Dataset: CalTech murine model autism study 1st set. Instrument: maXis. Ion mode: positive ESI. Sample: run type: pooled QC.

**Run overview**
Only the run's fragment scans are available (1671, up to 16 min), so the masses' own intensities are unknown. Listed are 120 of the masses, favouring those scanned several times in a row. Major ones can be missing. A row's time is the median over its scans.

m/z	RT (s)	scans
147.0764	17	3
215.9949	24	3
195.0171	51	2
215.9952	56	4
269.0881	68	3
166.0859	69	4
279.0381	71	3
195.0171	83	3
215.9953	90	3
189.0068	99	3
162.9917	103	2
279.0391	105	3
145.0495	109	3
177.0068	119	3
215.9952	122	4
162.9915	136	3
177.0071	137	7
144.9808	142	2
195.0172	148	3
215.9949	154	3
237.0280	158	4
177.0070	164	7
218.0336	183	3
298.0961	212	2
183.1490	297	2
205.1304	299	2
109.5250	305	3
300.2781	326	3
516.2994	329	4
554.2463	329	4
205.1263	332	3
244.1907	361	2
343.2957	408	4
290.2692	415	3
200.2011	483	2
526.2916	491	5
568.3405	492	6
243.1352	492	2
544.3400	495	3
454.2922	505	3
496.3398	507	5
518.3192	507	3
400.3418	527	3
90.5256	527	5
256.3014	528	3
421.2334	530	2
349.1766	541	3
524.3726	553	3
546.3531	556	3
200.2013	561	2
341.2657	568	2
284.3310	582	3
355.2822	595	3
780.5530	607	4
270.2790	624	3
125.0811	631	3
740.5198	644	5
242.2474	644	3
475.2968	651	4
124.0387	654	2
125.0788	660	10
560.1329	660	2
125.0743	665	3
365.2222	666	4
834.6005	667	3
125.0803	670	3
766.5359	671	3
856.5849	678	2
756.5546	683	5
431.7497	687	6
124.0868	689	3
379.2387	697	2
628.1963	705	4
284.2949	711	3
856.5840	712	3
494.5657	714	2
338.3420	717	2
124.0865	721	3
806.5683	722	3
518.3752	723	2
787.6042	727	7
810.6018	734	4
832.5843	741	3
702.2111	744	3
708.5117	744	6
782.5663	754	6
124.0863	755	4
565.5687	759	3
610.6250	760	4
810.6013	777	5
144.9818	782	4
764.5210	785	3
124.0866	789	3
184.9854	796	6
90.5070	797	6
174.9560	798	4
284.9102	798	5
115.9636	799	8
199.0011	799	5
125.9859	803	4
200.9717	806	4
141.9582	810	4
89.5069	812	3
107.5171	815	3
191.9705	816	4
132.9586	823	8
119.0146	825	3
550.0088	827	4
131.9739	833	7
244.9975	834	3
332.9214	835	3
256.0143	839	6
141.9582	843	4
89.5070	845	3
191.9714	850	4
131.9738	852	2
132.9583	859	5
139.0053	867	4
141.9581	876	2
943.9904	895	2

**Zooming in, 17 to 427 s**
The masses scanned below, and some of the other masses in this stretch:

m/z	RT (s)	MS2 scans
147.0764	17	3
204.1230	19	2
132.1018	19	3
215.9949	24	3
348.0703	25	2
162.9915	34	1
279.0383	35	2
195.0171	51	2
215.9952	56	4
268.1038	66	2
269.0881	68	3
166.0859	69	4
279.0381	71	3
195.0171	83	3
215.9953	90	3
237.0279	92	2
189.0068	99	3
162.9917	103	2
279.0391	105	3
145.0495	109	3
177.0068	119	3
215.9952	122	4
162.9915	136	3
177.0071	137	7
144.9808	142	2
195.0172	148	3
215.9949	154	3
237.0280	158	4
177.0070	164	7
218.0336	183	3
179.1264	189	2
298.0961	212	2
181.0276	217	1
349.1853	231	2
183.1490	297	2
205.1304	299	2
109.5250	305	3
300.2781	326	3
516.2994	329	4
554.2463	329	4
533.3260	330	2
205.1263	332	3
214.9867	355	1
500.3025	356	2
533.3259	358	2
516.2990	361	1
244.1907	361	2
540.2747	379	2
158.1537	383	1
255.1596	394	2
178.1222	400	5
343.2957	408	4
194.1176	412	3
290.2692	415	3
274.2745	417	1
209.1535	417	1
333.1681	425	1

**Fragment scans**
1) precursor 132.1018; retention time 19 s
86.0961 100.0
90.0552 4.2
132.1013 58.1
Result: Likely formula C6H13NO2 ([M+H]+, ion C6H14NO2+). Class: Carboxylic acids and derivatives.
Ranked candidates for C6H13NO2 [M+H]+: 2-(propylamino)propanoic acid, CCCNC(C)C(=O)O: 0.06; Leucine, CC(C)CC(N)C(=O)O: 0.06; not listed: 0.88
Peak formulas, by exact mass: 86.0961 C5H12N+ loss of CH2O2; 90.0552 C3H8NO2+ loss of C3H6; 132.1013 C6H14NO2+ precursor

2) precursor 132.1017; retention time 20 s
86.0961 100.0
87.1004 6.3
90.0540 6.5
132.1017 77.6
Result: Likely formula C6H13NO2 ([M+H]+, ion C6H14NO2+). Class: Carboxylic acids and derivatives.
Ranked candidates for C6H13NO2 [M+H]+: 2-(propylamino)propanoic acid, CCCNC(C)C(=O)O: 0.06; Leucine, CC(C)CC(N)C(=O)O: 0.06; not listed: 0.88
Peak formulas, by exact mass: 86.0961 C5H12N+ loss of CH2O2; 90.0540 C3H8NO2+ loss of C3H6; 132.1017 C6H14NO2+ precursor

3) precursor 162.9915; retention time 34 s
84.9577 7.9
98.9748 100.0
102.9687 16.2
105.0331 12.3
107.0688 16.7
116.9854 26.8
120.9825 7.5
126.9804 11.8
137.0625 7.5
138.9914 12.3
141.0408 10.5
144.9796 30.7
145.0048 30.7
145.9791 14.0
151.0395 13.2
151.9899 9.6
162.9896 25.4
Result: Reads as inorganic or metal-containing ion.

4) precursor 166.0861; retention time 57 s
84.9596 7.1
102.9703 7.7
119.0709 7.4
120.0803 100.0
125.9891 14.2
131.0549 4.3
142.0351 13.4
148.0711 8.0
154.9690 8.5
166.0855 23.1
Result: Likely formula C9H11NO2 ([M+H]+, ion C9H12NO2+).
Ranked candidates for C9H11NO2 [M+H]+: Atrolactamide, CC(O)(C(N)=O)c1ccccc1: 0.26; not listed: 0.74
Peak formulas, by exact mass: 120.0803 C8H10N+ loss of CH2O2; 166.0855 C9H12NO2+ precursor

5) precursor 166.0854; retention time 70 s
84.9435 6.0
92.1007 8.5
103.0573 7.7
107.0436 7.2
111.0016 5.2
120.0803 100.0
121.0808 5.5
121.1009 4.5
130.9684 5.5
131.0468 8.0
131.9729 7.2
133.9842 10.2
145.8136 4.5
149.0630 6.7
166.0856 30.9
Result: Likely formula C9H11NO2 ([M+H]+, ion C9H12NO2+).
Ranked candidates: Cinnamic acid, O=C(O)C=Cc1ccccc1 as [M+NH4]+: 0.08; Phenylalanine, NC(Cc1ccccc1)C(=O)O as [M+H]+: 0.05; not listed: 0.87
Peak formulas, by exact mass: 120.0803 C8H10N+ loss of CH2O2; 166.0856 C9H12NO2+ precursor

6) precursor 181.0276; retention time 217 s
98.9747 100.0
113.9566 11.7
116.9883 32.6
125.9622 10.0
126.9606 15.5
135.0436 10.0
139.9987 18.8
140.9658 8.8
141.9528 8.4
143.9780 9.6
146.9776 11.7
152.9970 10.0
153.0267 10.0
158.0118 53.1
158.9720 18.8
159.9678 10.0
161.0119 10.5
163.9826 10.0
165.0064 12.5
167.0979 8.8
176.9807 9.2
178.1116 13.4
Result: Ion formula C4H9N2O4S+; adduct and structure open. Another ion of the same compound would help confirm this. Some main peaks are unassigned, so the spectrum may be mixed.

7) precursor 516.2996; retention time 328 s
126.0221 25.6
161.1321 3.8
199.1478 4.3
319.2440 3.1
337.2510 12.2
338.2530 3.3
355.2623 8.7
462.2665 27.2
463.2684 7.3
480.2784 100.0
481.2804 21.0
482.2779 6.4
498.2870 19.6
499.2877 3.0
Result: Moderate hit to taurohyocholic acid, CC(CCC(=O)NCCS(=O)(=O)O)C1CCC2C3C(O)C(O)C4CC(O)CCC4(C)C3CCC12C; C26H45NO7S as [M+H]+. The formula is firmer than the structure. Compound class: Steroids and steroid derivatives.
Peak formulas, by exact mass: 126.0221 C2H8NO3S+; 319.2440 C21H35S+; 337.2510 C24H33O+; 355.2623 C24H35O2+; 462.2665 C26H40NO4S+ loss of 3 H2O; 480.2784 C26H42NO5S+ loss of 2 H2O; 498.2870 C26H44NO6S+ loss of H2O

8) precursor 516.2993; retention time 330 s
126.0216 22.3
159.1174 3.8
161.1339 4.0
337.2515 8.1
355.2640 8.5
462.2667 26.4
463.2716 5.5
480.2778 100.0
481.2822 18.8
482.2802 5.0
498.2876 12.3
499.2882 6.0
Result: C26H45NO7S, seen as [M+H]+. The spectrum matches taurohyocholic acid, CC(CCC(=O)NCCS(=O)(=O)O)C1CCC2C3C(O)C(O)C4CC(O)CCC4(C)C3CCC12C (MSI level 2).
Peak formulas, by exact mass: 126.0216 C2H8NO3S+; 337.2515 C24H33O+; 462.2667 C26H40NO4S+ loss of 3 H2O; 480.2778 C26H42NO5S+ loss of 2 H2O; 498.2876 C26H44NO6S+ loss of H2O

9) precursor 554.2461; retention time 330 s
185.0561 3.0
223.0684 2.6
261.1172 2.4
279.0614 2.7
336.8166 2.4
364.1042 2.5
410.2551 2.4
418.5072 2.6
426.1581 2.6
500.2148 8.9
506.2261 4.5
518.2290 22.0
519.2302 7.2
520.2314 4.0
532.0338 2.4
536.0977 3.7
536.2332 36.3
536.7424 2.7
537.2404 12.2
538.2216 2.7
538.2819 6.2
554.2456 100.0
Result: Formula C27H33FN7O3P ([M+H]+), rings plus double bonds: 15. No structure assigned.

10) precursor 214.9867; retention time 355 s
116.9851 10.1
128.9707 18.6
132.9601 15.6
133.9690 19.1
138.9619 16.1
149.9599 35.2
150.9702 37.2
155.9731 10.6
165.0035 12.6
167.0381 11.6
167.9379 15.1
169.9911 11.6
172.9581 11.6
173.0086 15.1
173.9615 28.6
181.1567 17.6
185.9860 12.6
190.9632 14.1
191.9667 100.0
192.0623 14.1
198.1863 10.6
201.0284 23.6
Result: Precursor loses CH2O2 + H2O to 150.9702.

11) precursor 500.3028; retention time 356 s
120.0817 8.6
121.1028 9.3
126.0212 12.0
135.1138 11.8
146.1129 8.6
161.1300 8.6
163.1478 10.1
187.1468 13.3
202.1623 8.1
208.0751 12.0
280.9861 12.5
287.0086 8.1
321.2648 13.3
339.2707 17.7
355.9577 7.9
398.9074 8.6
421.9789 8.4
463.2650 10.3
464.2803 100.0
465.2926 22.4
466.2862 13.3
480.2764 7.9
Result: Ion formula C26H46NO6S+; adduct and structure open.
Ranked candidates for C26H45NO6S [M+H]+: Taurodeoxycholic acid, CC(CCC(=O)NCCS(=O)(=O)O)C1CCC2C3CCC4CC(O)CCC4(C)C3CC(O)C12C: 0.11; CC(CCC(=O)NCCS(=O)(=O)O)C1CCC2C1C(C)CC1C2C(O)CC2CC(O)CCC21C: 0.04; not listed: 0.85
Peak formulas, by exact mass: 126.0212 C2H8NO3S+; 163.1478 C12H19+; 187.1468 C14H19+; 202.1623 C11H24NS+; 208.0751 C14H10NO+; 321.2648 C20H35NO2+•; 339.2707 C21H39OS+; 464.2803 C26H42NO4S+ loss of 2 H2O

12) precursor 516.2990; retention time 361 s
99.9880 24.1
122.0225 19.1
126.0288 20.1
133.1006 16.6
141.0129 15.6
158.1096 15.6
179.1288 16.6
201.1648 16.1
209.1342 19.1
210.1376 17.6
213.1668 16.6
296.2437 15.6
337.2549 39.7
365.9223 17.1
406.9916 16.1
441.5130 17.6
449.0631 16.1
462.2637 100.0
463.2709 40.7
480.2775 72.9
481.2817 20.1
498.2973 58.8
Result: Ion formula C26H46NO7S+; adduct and structure open.

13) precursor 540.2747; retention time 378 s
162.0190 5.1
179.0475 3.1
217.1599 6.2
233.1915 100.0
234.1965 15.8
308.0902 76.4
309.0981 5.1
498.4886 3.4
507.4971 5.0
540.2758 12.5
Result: Likely formula C26H41N3O7S ([M+H]+, ion C26H42N3O7S+). Class: Carboxylic acids and derivatives.
Peak formulas, by exact mass: 233.1915 C13H29OS+; 308.0902 C10H18N3O6S+; 309.0981 C12H21O7S+; 540.2758 C26H42N3O7S+ precursor

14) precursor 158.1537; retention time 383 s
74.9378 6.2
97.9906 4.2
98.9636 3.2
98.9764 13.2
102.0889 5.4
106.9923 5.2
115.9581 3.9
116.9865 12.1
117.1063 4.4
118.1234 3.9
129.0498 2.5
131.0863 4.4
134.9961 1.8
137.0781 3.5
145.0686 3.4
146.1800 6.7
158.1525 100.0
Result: Tentative composition C9H20NO+. A better scan would help confirm this.

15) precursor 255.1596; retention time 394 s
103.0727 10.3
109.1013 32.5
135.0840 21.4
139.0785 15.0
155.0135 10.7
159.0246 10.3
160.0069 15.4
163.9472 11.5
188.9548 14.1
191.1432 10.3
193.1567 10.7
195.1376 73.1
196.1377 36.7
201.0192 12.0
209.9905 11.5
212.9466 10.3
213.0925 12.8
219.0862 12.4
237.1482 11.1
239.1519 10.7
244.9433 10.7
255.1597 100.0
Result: Tentative composition C14H23O4+.

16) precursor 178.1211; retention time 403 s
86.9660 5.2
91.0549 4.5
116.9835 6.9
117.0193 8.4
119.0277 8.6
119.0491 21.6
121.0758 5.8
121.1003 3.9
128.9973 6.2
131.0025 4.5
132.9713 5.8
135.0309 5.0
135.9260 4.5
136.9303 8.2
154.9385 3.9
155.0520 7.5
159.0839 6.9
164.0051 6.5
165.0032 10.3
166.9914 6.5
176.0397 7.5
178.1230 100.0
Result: Tentative composition C11H16NO+. A better scan would help confirm this.

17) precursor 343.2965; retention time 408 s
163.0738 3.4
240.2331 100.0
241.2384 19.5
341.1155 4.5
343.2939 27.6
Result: Ion formula C19H39N2O3+; adduct and structure open. Class: Carboxylic acids and derivatives.
Peak formulas, by exact mass: 240.2331 C15H30NO+; 343.2939 C19H39N2O3+ precursor

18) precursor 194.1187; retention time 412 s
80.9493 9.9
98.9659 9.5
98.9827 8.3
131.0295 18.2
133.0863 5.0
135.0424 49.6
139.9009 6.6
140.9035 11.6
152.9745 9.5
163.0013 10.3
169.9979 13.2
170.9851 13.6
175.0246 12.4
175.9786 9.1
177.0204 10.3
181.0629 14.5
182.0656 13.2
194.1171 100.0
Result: Tentative composition C11H16NO2+. A better scan would help confirm this.

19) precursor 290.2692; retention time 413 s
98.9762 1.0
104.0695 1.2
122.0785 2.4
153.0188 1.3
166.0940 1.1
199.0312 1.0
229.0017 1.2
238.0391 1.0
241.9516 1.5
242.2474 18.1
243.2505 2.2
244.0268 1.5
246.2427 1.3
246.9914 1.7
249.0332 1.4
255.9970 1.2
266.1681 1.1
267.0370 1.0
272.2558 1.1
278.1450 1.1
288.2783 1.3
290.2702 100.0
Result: Tentative composition C16H36NO3+.
Peak formulas, by exact mass: 104.0695 C4H10NO2+; 242.2474 C15H32NO+ loss of CH4O2; 246.2427 C14H32NO2+ loss of C2H4O; 272.2558 C16H34NO2+ loss of H2O; 290.2702 C16H36NO3+ precursor

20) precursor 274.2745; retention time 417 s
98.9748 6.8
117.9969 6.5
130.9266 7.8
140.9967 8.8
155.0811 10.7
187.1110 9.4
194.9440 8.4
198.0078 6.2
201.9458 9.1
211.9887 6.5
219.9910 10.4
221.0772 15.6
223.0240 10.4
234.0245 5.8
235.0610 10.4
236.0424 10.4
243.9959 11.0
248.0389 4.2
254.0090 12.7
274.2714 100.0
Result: Tentative composition C16H36NO2+. A better scan would help confirm this.

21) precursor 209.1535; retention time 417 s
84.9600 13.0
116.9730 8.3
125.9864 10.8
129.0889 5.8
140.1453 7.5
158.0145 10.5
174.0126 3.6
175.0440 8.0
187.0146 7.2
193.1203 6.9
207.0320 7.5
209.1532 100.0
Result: Tentative composition C13H21O2+.

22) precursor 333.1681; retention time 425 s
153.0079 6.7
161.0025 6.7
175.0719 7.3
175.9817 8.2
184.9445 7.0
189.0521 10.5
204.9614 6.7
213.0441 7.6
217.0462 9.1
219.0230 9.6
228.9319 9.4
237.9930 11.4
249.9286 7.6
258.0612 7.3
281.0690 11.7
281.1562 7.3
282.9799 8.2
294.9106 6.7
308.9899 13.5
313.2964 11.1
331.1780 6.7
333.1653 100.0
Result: Tentative composition C17H26NaO5+. Another ion of the same compound would help confirm this.

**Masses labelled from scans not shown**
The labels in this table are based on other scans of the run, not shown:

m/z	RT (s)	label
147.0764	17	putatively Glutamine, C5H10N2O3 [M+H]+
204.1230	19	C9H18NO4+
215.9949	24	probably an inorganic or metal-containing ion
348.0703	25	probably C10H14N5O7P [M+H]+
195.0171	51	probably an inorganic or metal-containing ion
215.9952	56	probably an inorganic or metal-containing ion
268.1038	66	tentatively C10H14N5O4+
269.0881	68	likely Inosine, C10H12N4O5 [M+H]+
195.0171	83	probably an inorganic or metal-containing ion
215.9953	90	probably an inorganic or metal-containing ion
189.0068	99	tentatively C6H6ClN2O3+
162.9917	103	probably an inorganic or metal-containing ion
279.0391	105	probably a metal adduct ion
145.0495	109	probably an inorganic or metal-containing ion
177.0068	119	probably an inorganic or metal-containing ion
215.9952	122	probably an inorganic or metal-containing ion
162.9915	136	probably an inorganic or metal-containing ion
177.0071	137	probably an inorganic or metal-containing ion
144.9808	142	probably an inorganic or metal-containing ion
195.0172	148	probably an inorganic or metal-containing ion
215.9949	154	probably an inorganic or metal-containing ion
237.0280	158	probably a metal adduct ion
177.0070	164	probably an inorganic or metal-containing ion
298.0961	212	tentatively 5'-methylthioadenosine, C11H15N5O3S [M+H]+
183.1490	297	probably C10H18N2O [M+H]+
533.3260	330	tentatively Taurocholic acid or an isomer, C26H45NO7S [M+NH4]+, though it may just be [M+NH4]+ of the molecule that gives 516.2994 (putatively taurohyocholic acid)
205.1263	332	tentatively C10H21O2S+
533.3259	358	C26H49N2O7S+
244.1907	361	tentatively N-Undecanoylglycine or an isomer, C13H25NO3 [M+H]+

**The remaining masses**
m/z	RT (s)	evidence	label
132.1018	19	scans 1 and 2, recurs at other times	probably C6H13NO2 [M+H]+ (perhaps background, or a peak's tail)
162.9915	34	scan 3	probably an inorganic or metal-containing ion
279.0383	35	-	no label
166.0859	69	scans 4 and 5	probably C9H11NO2 [M+H]+
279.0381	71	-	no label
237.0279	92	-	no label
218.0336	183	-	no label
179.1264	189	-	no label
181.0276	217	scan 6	probably C4H9N2O4S+ (the spectrum may be mixed)
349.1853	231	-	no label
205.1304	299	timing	probably [M+Na]+ of the molecule that gives 183.1490 (C10H18N2O)
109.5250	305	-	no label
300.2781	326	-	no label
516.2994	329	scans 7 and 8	putatively taurohyocholic acid, C26H45NO7S [M+H]+
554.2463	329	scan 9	probably C27H33FN7O3P [M+H]+
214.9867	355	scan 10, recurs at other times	no label (perhaps background, or a peak's tail)
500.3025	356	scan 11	C26H46NO6S+
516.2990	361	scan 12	probably C26H46NO7S+
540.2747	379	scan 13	probably C26H41N3O7S [M+H]+
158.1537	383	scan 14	tentatively C9H20NO+
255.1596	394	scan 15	tentatively C14H23O4+
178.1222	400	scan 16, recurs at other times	tentatively C11H16NO+ (perhaps background, or a peak's tail)
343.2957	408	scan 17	C19H39N2O3+
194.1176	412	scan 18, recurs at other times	tentatively C11H16NO2+ (perhaps background, or a peak's tail)
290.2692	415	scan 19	tentatively C16H36NO3+
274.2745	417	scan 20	tentatively C16H36NO2+
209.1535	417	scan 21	tentatively C13H21O2+
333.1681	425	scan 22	tentatively C17H26NaO5+

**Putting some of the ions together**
- At 297 s, 2 masses probably come from one molecule, C10H18N2O: 183.1490 [M+H]+ and 205.1304 [M+Na]+.